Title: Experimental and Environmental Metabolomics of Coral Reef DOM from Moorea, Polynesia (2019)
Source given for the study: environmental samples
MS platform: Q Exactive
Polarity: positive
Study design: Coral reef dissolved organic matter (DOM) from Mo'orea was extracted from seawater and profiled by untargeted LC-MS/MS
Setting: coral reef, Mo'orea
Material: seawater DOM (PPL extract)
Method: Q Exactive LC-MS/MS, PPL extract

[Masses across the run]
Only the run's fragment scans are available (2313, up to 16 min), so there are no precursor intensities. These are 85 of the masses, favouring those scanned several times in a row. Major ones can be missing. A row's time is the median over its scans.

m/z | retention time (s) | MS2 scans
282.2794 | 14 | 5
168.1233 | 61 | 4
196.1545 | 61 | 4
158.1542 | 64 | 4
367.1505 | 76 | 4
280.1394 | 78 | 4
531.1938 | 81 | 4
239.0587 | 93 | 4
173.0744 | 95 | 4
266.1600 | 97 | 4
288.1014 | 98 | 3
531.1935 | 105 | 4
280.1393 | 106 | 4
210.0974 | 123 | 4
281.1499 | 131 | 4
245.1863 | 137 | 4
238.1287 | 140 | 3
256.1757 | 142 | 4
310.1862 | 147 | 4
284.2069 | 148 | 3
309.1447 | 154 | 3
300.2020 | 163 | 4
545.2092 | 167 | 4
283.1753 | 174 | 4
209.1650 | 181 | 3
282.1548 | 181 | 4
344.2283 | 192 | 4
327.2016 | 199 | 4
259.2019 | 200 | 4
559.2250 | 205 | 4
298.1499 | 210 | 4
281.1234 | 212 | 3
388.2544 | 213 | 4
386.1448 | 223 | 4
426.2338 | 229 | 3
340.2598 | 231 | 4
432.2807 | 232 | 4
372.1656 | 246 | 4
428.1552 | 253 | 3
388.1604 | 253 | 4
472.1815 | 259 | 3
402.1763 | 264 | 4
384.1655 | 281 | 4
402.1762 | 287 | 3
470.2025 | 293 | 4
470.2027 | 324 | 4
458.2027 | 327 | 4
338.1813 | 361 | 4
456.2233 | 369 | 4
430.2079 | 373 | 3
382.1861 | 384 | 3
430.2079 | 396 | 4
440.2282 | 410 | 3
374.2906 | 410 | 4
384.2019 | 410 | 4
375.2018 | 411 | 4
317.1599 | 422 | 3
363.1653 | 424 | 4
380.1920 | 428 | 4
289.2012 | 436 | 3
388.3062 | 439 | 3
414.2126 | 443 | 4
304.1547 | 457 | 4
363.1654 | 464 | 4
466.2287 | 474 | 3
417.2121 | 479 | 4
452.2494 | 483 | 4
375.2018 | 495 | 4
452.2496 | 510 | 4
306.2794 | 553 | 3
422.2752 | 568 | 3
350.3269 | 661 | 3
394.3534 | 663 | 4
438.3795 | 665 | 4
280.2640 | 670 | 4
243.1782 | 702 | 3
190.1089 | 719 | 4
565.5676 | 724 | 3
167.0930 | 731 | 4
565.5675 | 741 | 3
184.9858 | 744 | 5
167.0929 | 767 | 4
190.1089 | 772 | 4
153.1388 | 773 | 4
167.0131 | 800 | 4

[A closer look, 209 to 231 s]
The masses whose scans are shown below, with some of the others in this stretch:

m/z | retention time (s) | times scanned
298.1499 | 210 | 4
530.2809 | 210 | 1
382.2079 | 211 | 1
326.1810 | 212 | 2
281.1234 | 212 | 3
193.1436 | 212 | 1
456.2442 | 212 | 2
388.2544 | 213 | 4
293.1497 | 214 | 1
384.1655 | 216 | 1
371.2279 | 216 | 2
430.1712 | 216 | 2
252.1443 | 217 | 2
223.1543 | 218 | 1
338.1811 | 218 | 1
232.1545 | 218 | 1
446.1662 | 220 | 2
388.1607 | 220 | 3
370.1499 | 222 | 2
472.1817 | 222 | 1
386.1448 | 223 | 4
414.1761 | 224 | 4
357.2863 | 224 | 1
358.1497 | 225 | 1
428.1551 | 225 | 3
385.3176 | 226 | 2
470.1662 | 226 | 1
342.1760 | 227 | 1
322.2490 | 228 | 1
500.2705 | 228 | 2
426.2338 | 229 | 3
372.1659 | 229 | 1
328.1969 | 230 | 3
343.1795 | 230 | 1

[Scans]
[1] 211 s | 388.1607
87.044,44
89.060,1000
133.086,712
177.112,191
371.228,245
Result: Ion C17H26NO9+, likely [M+NH4]+ of C17H22O9; structure open. Confidence 0.87.
Annotated peaks: 87.044 C4H7O2+; 89.060 C4H9O2+; 133.086 C6H13O3+; 177.112 C8H17O4+

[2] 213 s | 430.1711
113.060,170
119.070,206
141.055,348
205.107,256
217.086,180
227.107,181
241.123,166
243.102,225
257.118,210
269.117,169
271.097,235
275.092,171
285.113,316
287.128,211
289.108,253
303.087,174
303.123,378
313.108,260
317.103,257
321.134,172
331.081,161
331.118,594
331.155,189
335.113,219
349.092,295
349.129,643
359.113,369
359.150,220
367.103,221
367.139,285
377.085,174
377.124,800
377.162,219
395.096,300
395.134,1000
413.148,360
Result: Ion C19H28NO10+, likely [M+NH4]+ of C19H24O10; structure open. Confidence 0.97.
Annotated peaks: 113.060 C6H9O2+; 119.070 C5H11O3+; 141.055 C7H9O3+; 205.107 C9H17O5+; 217.086 C13H13O3+; 227.107 C15H15O2+; 241.123 C16H17O2+; 257.118 C16H17O3+; 269.117 C17H17O3+; 271.097 C16H15O4+; 285.113 C17H17O4+; 287.128 C17H19O4+; 289.108 C16H17O5+; 303.087 C16H15O6+; 303.123 C17H19O5+; 313.108 C18H17O5+; 317.103 C17H17O6+; 321.134 C17H21O6+; 331.081 C17H15O7+; 331.118 C18H19O6+; 335.113 C17H19O7+; 349.092 C17H17O8+; 349.129 C18H21O7+; 359.113 C19H19O7+; 367.103 C17H19O9+; 367.139 C18H23O8+ (CH5NO2 lost); 377.124 C19H21O8+ (2 H2O + NH3 lost); 395.134 C19H23O9+ (H2O + NH3 lost)

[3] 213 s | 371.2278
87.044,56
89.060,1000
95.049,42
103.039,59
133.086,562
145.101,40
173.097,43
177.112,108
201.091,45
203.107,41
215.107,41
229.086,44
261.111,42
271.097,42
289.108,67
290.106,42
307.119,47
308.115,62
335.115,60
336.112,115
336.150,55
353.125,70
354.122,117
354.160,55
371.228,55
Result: Tentatively Octaethylene glycol, OCCOCCOCCOCCOCCOCCOCCOCCO (C16H34O9, [M+H]+). Confidence 0.64.
Annotated peaks: 87.044 C4H7O2+; 89.060 C4H9O2+; 95.049 C6H7O+; 103.039 C4H7O3+; 133.086 C6H13O3+; 145.101 C11H13+; 173.097 C12H13O+; 177.112 C8H17O4+; 201.091 C13H13O2+; 203.107 C13H15O2+; 371.228 C16H35O9+ (precursor)
Possible structures for C16H34O9 [M+H]+ (probability): Octaethylene glycol, OCCOCCOCCOCCOCCOCCOCCOCCO, p=0.64; something else, p=0.36

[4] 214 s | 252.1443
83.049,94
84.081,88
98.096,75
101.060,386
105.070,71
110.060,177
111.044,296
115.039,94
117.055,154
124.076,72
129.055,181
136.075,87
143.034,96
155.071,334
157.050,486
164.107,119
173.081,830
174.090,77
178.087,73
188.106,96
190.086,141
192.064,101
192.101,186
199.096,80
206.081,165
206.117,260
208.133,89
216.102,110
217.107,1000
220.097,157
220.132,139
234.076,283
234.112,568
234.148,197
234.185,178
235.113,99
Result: [M+NH4]+ of C10H18O6; a weak lead is bis(2-hydroxyethyl) hexanedioate, O=C(CCCCC(=O)OCCO)OCCO or something close to it. Confidence 0.50.
Annotated peaks: 83.049 C5H7O+; 101.060 C5H9O2+; 105.070 C8H9+; 111.044 C6H7O2+; 115.039 C5H7O3+; 117.055 C5H9O3+; 129.055 C6H9O3+; 155.071 C8H11O3+; 157.050 C7H9O4+; 173.081 C8H13O4+; 217.107 C10H17O5+ (H2O + NH3 lost)
Possible structures for C10H18O6 [M+NH4]+ (probability): bis(2-hydroxyethyl) hexanedioate, O=C(CCCCC(=O)OCCO)OCCO, p=0.11; 6-[2-(2-hydroxyethoxy)ethoxy]-6-oxohexanoic acid, O=C(O)CCCCC(=O)OCCOCCO, p=0.05; something else, p=0.84

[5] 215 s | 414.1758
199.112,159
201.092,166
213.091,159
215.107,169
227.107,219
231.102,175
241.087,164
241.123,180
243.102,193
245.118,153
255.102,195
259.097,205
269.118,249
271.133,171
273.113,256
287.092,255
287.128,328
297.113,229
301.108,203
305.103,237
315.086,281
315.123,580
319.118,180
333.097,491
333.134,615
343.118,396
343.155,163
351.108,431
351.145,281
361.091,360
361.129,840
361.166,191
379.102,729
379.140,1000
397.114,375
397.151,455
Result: Ion C19H28NO9+, likely [M+NH4]+ of C19H24O9; structure open. Confidence 0.99.
Annotated peaks: 199.112 C14H15O+; 201.092 C13H13O2+; 213.091 C14H13O2+; 215.107 C14H15O2+; 227.107 C15H15O2+; 231.102 C14H15O3+; 241.123 C16H17O2+; 245.118 C15H17O3+; 255.102 C16H15O3+; 269.118 C17H17O3+; 271.133 C17H19O3+; 273.113 C16H17O4+; 287.092 C16H15O5+; 287.128 C17H19O4+; 297.113 C18H17O4+; 301.108 C17H17O5+; 305.103 C16H17O6+; 315.086 C17H15O6+; 315.123 C18H19O5+; 319.118 C17H19O6+; 333.097 C17H17O7+; 333.134 C18H21O6+; 343.118 C19H19O6+; 351.108 C17H19O8+; 351.145 C18H23O7+ (CH5NO2 lost); 361.129 C19H21O7+ (2 H2O + NH3 lost); 379.140 C19H23O8+ (H2O + NH3 lost)

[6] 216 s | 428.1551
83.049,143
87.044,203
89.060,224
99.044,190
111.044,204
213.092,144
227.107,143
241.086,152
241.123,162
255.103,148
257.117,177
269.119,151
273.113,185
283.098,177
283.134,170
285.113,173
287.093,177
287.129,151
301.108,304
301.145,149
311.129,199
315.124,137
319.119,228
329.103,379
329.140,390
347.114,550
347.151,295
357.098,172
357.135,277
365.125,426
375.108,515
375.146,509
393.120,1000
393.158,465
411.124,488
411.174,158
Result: Ion C19H26NO10+, likely [M+NH4]+ of C19H22O10; structure open. Confidence 0.88.
Annotated peaks: 83.049 C5H7O+; 87.044 C4H7O2+; 89.060 C4H9O2+; 99.044 C5H7O2+; 111.044 C6H7O2+; 213.092 C14H13O2+; 227.107 C15H15O2+; 241.123 C16H17O2+; 255.103 C16H15O3+; 257.117 C16H17O3+; 269.119 C17H17O3+; 273.113 C16H17O4+; 283.134 C18H19O3+; 285.113 C17H17O4+; 287.129 C17H19O4+; 301.108 C17H17O5+; 301.145 C18H21O4+; 315.124 C18H19O5+; 329.103 C18H17O6+; 347.114 C18H19O7+; 357.098 C19H17O7+; 375.108 C19H19O8+ (2 H2O + NH3 lost); 393.120 C19H21O9+ (H2O + NH3 lost)

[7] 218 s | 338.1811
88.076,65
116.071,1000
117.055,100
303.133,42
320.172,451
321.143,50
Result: Best ion formula, uncertain: C14H28NO8+. Confidence 0.68.
Annotated peaks: 88.076 C4H10NO+; 116.071 C5H10NO2+; 117.055 C5H9O3+; 320.172 C14H26NO7+ (H2O lost)

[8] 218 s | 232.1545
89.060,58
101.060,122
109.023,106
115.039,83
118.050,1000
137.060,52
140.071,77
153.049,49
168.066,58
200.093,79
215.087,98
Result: Ion formula C11H22NO4+; adduct and structure open. Confidence 0.95.
Annotated peaks: 89.060 C4H9O2+; 101.060 C5H9O2+; 115.039 C5H7O3+; 118.050 C4H8NO3+; 137.060 C8H9O2+

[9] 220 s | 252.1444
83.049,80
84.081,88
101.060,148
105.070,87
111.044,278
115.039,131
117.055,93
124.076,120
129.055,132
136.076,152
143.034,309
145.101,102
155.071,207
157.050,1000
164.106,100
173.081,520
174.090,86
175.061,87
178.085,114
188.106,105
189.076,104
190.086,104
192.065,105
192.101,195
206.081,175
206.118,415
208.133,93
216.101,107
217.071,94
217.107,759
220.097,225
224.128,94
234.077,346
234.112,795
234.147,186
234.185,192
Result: [M+NH4]+ of C10H18O6; a weak lead is bis(2-hydroxyethyl) hexanedioate, O=C(CCCCC(=O)OCCO)OCCO or something close to it. Confidence 0.50.
Annotated peaks: 83.049 C5H7O+; 101.060 C5H9O2+; 105.070 C8H9+; 111.044 C6H7O2+; 115.039 C5H7O3+; 117.055 C5H9O3+; 129.055 C6H9O3+; 155.071 C8H11O3+; 157.050 C7H9O4+; 173.081 C8H13O4+; 175.061 C7H11O5+; 189.076 C8H13O5+; 217.107 C10H17O5+ (H2O + NH3 lost)
Possible structures for C10H18O6 [M+NH4]+ (probability): bis(2-hydroxyethyl) hexanedioate, O=C(CCCCC(=O)OCCO)OCCO, p=0.11; 6-[2-(2-hydroxyethoxy)ethoxy]-6-oxohexanoic acid, O=C(O)CCCCC(=O)OCCOCCO, p=0.05; something else, p=0.84

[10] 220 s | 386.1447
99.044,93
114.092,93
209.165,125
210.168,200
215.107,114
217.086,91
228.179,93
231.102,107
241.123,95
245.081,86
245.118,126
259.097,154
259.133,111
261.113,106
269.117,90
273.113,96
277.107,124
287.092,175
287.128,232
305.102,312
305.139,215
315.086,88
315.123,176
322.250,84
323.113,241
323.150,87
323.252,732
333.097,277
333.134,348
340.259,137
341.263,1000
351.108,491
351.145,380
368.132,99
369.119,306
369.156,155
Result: Ion C17H24NO9+, likely [M+NH4]+ of C17H20O9; structure open. Some main peaks are unassigned, so the spectrum may be mixed.

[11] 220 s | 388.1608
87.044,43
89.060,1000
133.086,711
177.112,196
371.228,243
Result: Ion C17H26NO9+, likely [M+NH4]+ of C17H22O9; structure open. Confidence 0.87.
Annotated peaks: 87.044 C4H7O2+; 89.060 C4H9O2+; 133.086 C6H13O3+; 177.112 C8H17O4+

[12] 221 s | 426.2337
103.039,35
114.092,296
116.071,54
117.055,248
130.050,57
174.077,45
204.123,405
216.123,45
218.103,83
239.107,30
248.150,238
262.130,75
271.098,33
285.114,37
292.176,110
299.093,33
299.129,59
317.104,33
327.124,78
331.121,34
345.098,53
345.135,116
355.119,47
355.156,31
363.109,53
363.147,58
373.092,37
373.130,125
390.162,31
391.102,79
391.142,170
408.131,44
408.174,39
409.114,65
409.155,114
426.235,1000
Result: Ion C18H36NO10+, likely [M+H]+ of C18H35NO10; structure open. Confidence 0.71.
Annotated peaks: 103.039 C4H7O3+; 114.092 C6H12NO+; 116.071 C5H10NO2+; 117.055 C5H9O3+; 130.050 C5H8NO3+; 174.077 C7H12NO4+; 204.123 C9H18NO4+; 216.123 C10H18NO4+; 218.103 C9H16NO5+; 248.150 C11H22NO5+; 262.130 C11H20NO6+; 292.176 C13H26NO6+; 426.235 C18H36NO10+ (precursor)
Possible structures for C18H35NO10 [M+H]+ (probability): O=C(O)CCOCCOCCOCCNCCOCCOCCOCCC(=O)O, p=0.16; something else, p=0.84

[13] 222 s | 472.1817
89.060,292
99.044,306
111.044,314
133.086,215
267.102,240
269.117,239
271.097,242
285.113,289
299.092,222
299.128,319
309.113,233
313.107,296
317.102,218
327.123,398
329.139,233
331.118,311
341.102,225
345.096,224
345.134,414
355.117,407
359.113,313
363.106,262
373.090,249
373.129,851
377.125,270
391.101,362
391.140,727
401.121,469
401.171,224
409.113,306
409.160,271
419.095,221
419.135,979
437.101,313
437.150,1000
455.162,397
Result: Ion formula C21H30NO11+; adduct and structure open. Confidence 1.00.
Annotated peaks: 89.060 C4H9O2+; 99.044 C5H7O2+; 111.044 C6H7O2+; 133.086 C6H13O3+; 299.128 C18H19O4+; 309.113 C19H17O4+; 313.107 C18H17O5+; 327.123 C19H19O5+; 329.139 C19H21O5+; 331.118 C18H19O6+; 341.102 C19H17O6+; 345.096 C18H17O7+; 345.134 C19H21O6+; 355.117 C20H19O6+; 359.113 C19H19O7+; 373.129 C20H21O7+; 391.140 C20H23O8+; 409.113 C19H21O10+; 409.160 C16H27NO11+•; 419.135 C21H23O9+ (2 H2O + NH3 lost)

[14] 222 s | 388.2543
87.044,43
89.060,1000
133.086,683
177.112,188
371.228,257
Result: Comes out with scan 3, and the two masses fit one molecule, C16H34O9, as [M+H]+ there and [M+NH4]+ here. C16H34O9, seen as [M+NH4]+; assigned to Octaethylene glycol, OCCOCCOCCOCCOCCOCCOCCOCCO. Confidence 0.91. Likely class: Organooxygen compounds.
Annotated peaks: 87.044 C4H7O2+; 89.060 C4H9O2+ (*CCOCCO); 133.086 C6H13O3+ (*CCOCCOCCO); 177.112 C8H17O4+ (*CCOCCOCCOCCO); 371.228 C16H35O9+ (NH3 lost)
Possible structures for C16H34O9 [M+NH4]+ (probability): Octaethylene glycol, OCCOCCOCCOCCOCCOCCOCCOCCO, p=0.91; something else, p=0.09

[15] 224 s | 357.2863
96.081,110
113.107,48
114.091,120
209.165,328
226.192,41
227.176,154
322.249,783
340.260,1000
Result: Ion formula C18H37N4O3+; adduct and structure open. Confidence 0.93.
Annotated peaks: 96.081 C6H10N+; 113.107 C6H13N2+; 114.091 C6H12NO+; 209.165 C12H21N2O+; 226.192 C12H24N3O+; 227.176 C12H23N2O2+; 322.249 C18H32N3O2+ (H2O + NH3 lost); 340.260 C18H34N3O3+ (NH3 lost)
Possible structures (probability): O=C1CCCCCNC(=O)CCCCCNC(=O)CCCCCN1 as [M+NH4]+, p=0.22; NCCCCCC(=O)NCCCCCC(=O)NCCCCCC(N)=O as [M+H]+ (in silico), p=0.05; something else, p=0.73

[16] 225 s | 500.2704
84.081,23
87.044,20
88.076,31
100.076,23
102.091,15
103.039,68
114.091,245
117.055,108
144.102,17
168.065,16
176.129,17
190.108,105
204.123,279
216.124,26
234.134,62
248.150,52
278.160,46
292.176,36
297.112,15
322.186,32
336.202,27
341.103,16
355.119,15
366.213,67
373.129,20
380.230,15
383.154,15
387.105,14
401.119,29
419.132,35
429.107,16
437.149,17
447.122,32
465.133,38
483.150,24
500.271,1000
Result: Ranked ion formulas (unconfirmed): C21H42NO12+, score 0.56. Assuming C21H42NO12+: assigned product ions: 383.154 C15H27O11+, 380.230 C17H34NO8+, 366.213 C16H32NO8+, 336.202 C15H30NO7+, 322.186 C14H28NO7+, 292.176 C13H26NO6+, 278.160 C12H24NO6+, 248.150 C11H22NO5+, 234.134 C10H20NO5+, 216.124 C10H18NO4+, 204.123 C9H18NO4+, 190.108 C8H16NO4+, 176.129 C8H18NO3+, 168.065 C8H10NO3+, 117.055 C5H9O3+, 103.039 C4H7O3+, 87.044 C4H7O2+. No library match.

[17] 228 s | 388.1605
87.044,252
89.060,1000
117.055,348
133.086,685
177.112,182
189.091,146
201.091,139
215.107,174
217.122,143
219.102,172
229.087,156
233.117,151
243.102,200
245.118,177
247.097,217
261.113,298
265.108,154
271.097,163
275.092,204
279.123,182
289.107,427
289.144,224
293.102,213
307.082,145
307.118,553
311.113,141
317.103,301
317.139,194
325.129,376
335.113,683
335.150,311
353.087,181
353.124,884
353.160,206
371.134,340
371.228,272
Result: Ion C17H26NO9+, likely [M+NH4]+ of C17H22O9; structure open. Confidence 0.99.
Annotated peaks: 87.044 C4H7O2+; 89.060 C4H9O2+; 117.055 C5H9O3+; 133.086 C6H13O3+; 177.112 C8H17O4+; 189.091 C12H13O2+; 201.091 C13H13O2+; 215.107 C14H15O2+; 217.122 C14H17O2+; 219.102 C13H15O3+; 229.087 C14H13O3+; 233.117 C14H17O3+; 243.102 C15H15O3+; 245.118 C15H17O3+; 247.097 C14H15O4+; 261.113 C15H17O4+; 265.108 C14H17O5+; 271.097 C16H15O4+; 275.092 C15H15O5+; 279.123 C15H19O5+; 289.107 C16H17O5+; 293.102 C15H17O6+; 307.082 C15H15O7+; 307.118 C16H19O6+; 311.113 C15H19O7+ (C2H7NO2 lost); 317.103 C17H17O6+; 325.129 C16H21O7+ (CH5NO2 lost); 335.113 C17H19O7+ (2 H2O + NH3 lost); 353.124 C17H21O8+ (H2O + NH3 lost); 371.134 C17H23O9+ (NH3 lost)

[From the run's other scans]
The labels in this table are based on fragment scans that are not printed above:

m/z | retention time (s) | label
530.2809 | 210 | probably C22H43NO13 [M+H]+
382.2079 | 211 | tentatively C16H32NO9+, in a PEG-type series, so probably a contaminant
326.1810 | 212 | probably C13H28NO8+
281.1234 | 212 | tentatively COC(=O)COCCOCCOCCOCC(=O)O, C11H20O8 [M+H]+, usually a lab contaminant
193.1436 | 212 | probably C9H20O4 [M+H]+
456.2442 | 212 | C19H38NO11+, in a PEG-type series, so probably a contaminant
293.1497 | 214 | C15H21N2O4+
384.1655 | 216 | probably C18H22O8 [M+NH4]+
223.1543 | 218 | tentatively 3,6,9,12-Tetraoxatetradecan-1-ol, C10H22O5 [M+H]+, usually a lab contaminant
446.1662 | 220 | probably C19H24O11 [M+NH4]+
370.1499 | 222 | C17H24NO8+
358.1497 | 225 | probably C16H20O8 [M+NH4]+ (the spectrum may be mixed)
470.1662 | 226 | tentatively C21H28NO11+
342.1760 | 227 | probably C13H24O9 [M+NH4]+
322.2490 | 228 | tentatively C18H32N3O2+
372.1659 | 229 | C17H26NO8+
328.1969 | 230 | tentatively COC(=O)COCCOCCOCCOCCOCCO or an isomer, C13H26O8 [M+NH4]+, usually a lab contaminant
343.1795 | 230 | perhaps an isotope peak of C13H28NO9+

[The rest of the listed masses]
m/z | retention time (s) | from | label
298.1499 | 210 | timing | probably [M+NH4]+ of the molecule that gives 281.1234 (tentatively COC(=O)COCCOCCOCCOCC(=O)O), usually a lab contaminant
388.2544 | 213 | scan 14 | Octaethylene glycol, C16H34O9 [M+NH4]+, usually a lab contaminant
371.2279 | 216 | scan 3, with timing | probably [M+H]+ of the molecule that gives 388.2544 (Octaethylene glycol), usually a lab contaminant
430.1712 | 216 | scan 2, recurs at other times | probably C19H24O10 [M+NH4]+ (perhaps background, or a peak's tail)
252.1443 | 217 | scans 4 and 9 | tentatively bis(2-hydroxyethyl) hexanedioate or an isomer, C10H18O6 [M+NH4]+, usually a lab contaminant
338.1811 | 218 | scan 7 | tentatively C14H28NO8+, in a PEG-type series, so probably a contaminant
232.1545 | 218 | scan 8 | C11H22NO4+
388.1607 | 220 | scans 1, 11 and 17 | probably C17H22O9 [M+NH4]+
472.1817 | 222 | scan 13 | C21H30NO11+
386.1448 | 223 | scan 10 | probably C17H20O9 [M+NH4]+ (the spectrum may be mixed)
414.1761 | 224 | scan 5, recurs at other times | probably C19H24O9 [M+NH4]+ (perhaps background, or a peak's tail)
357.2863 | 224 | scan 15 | C18H37N4O3+
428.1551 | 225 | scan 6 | probably C19H22O10 [M+NH4]+
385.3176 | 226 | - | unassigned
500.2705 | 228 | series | likely an ethoxylated polymer, one of a series with steps of C2H4O
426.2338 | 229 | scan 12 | probably C18H35NO10 [M+H]+, in a PEG-type series, so probably a contaminant

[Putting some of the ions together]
- At 212 s, 2 masses probably come from one molecule, tentatively COC(=O)COCCOCCOCCOCC(=O)O (C11H20O8), usually a lab contaminant: 281.1234 [M+H]+ and 298.1499 [M+NH4]+.
- At 213 s, 2 masses probably come from one molecule, Octaethylene glycol (C16H34O9), usually a lab contaminant: 388.2544 [M+NH4]+ and 371.2279 [M+H]+.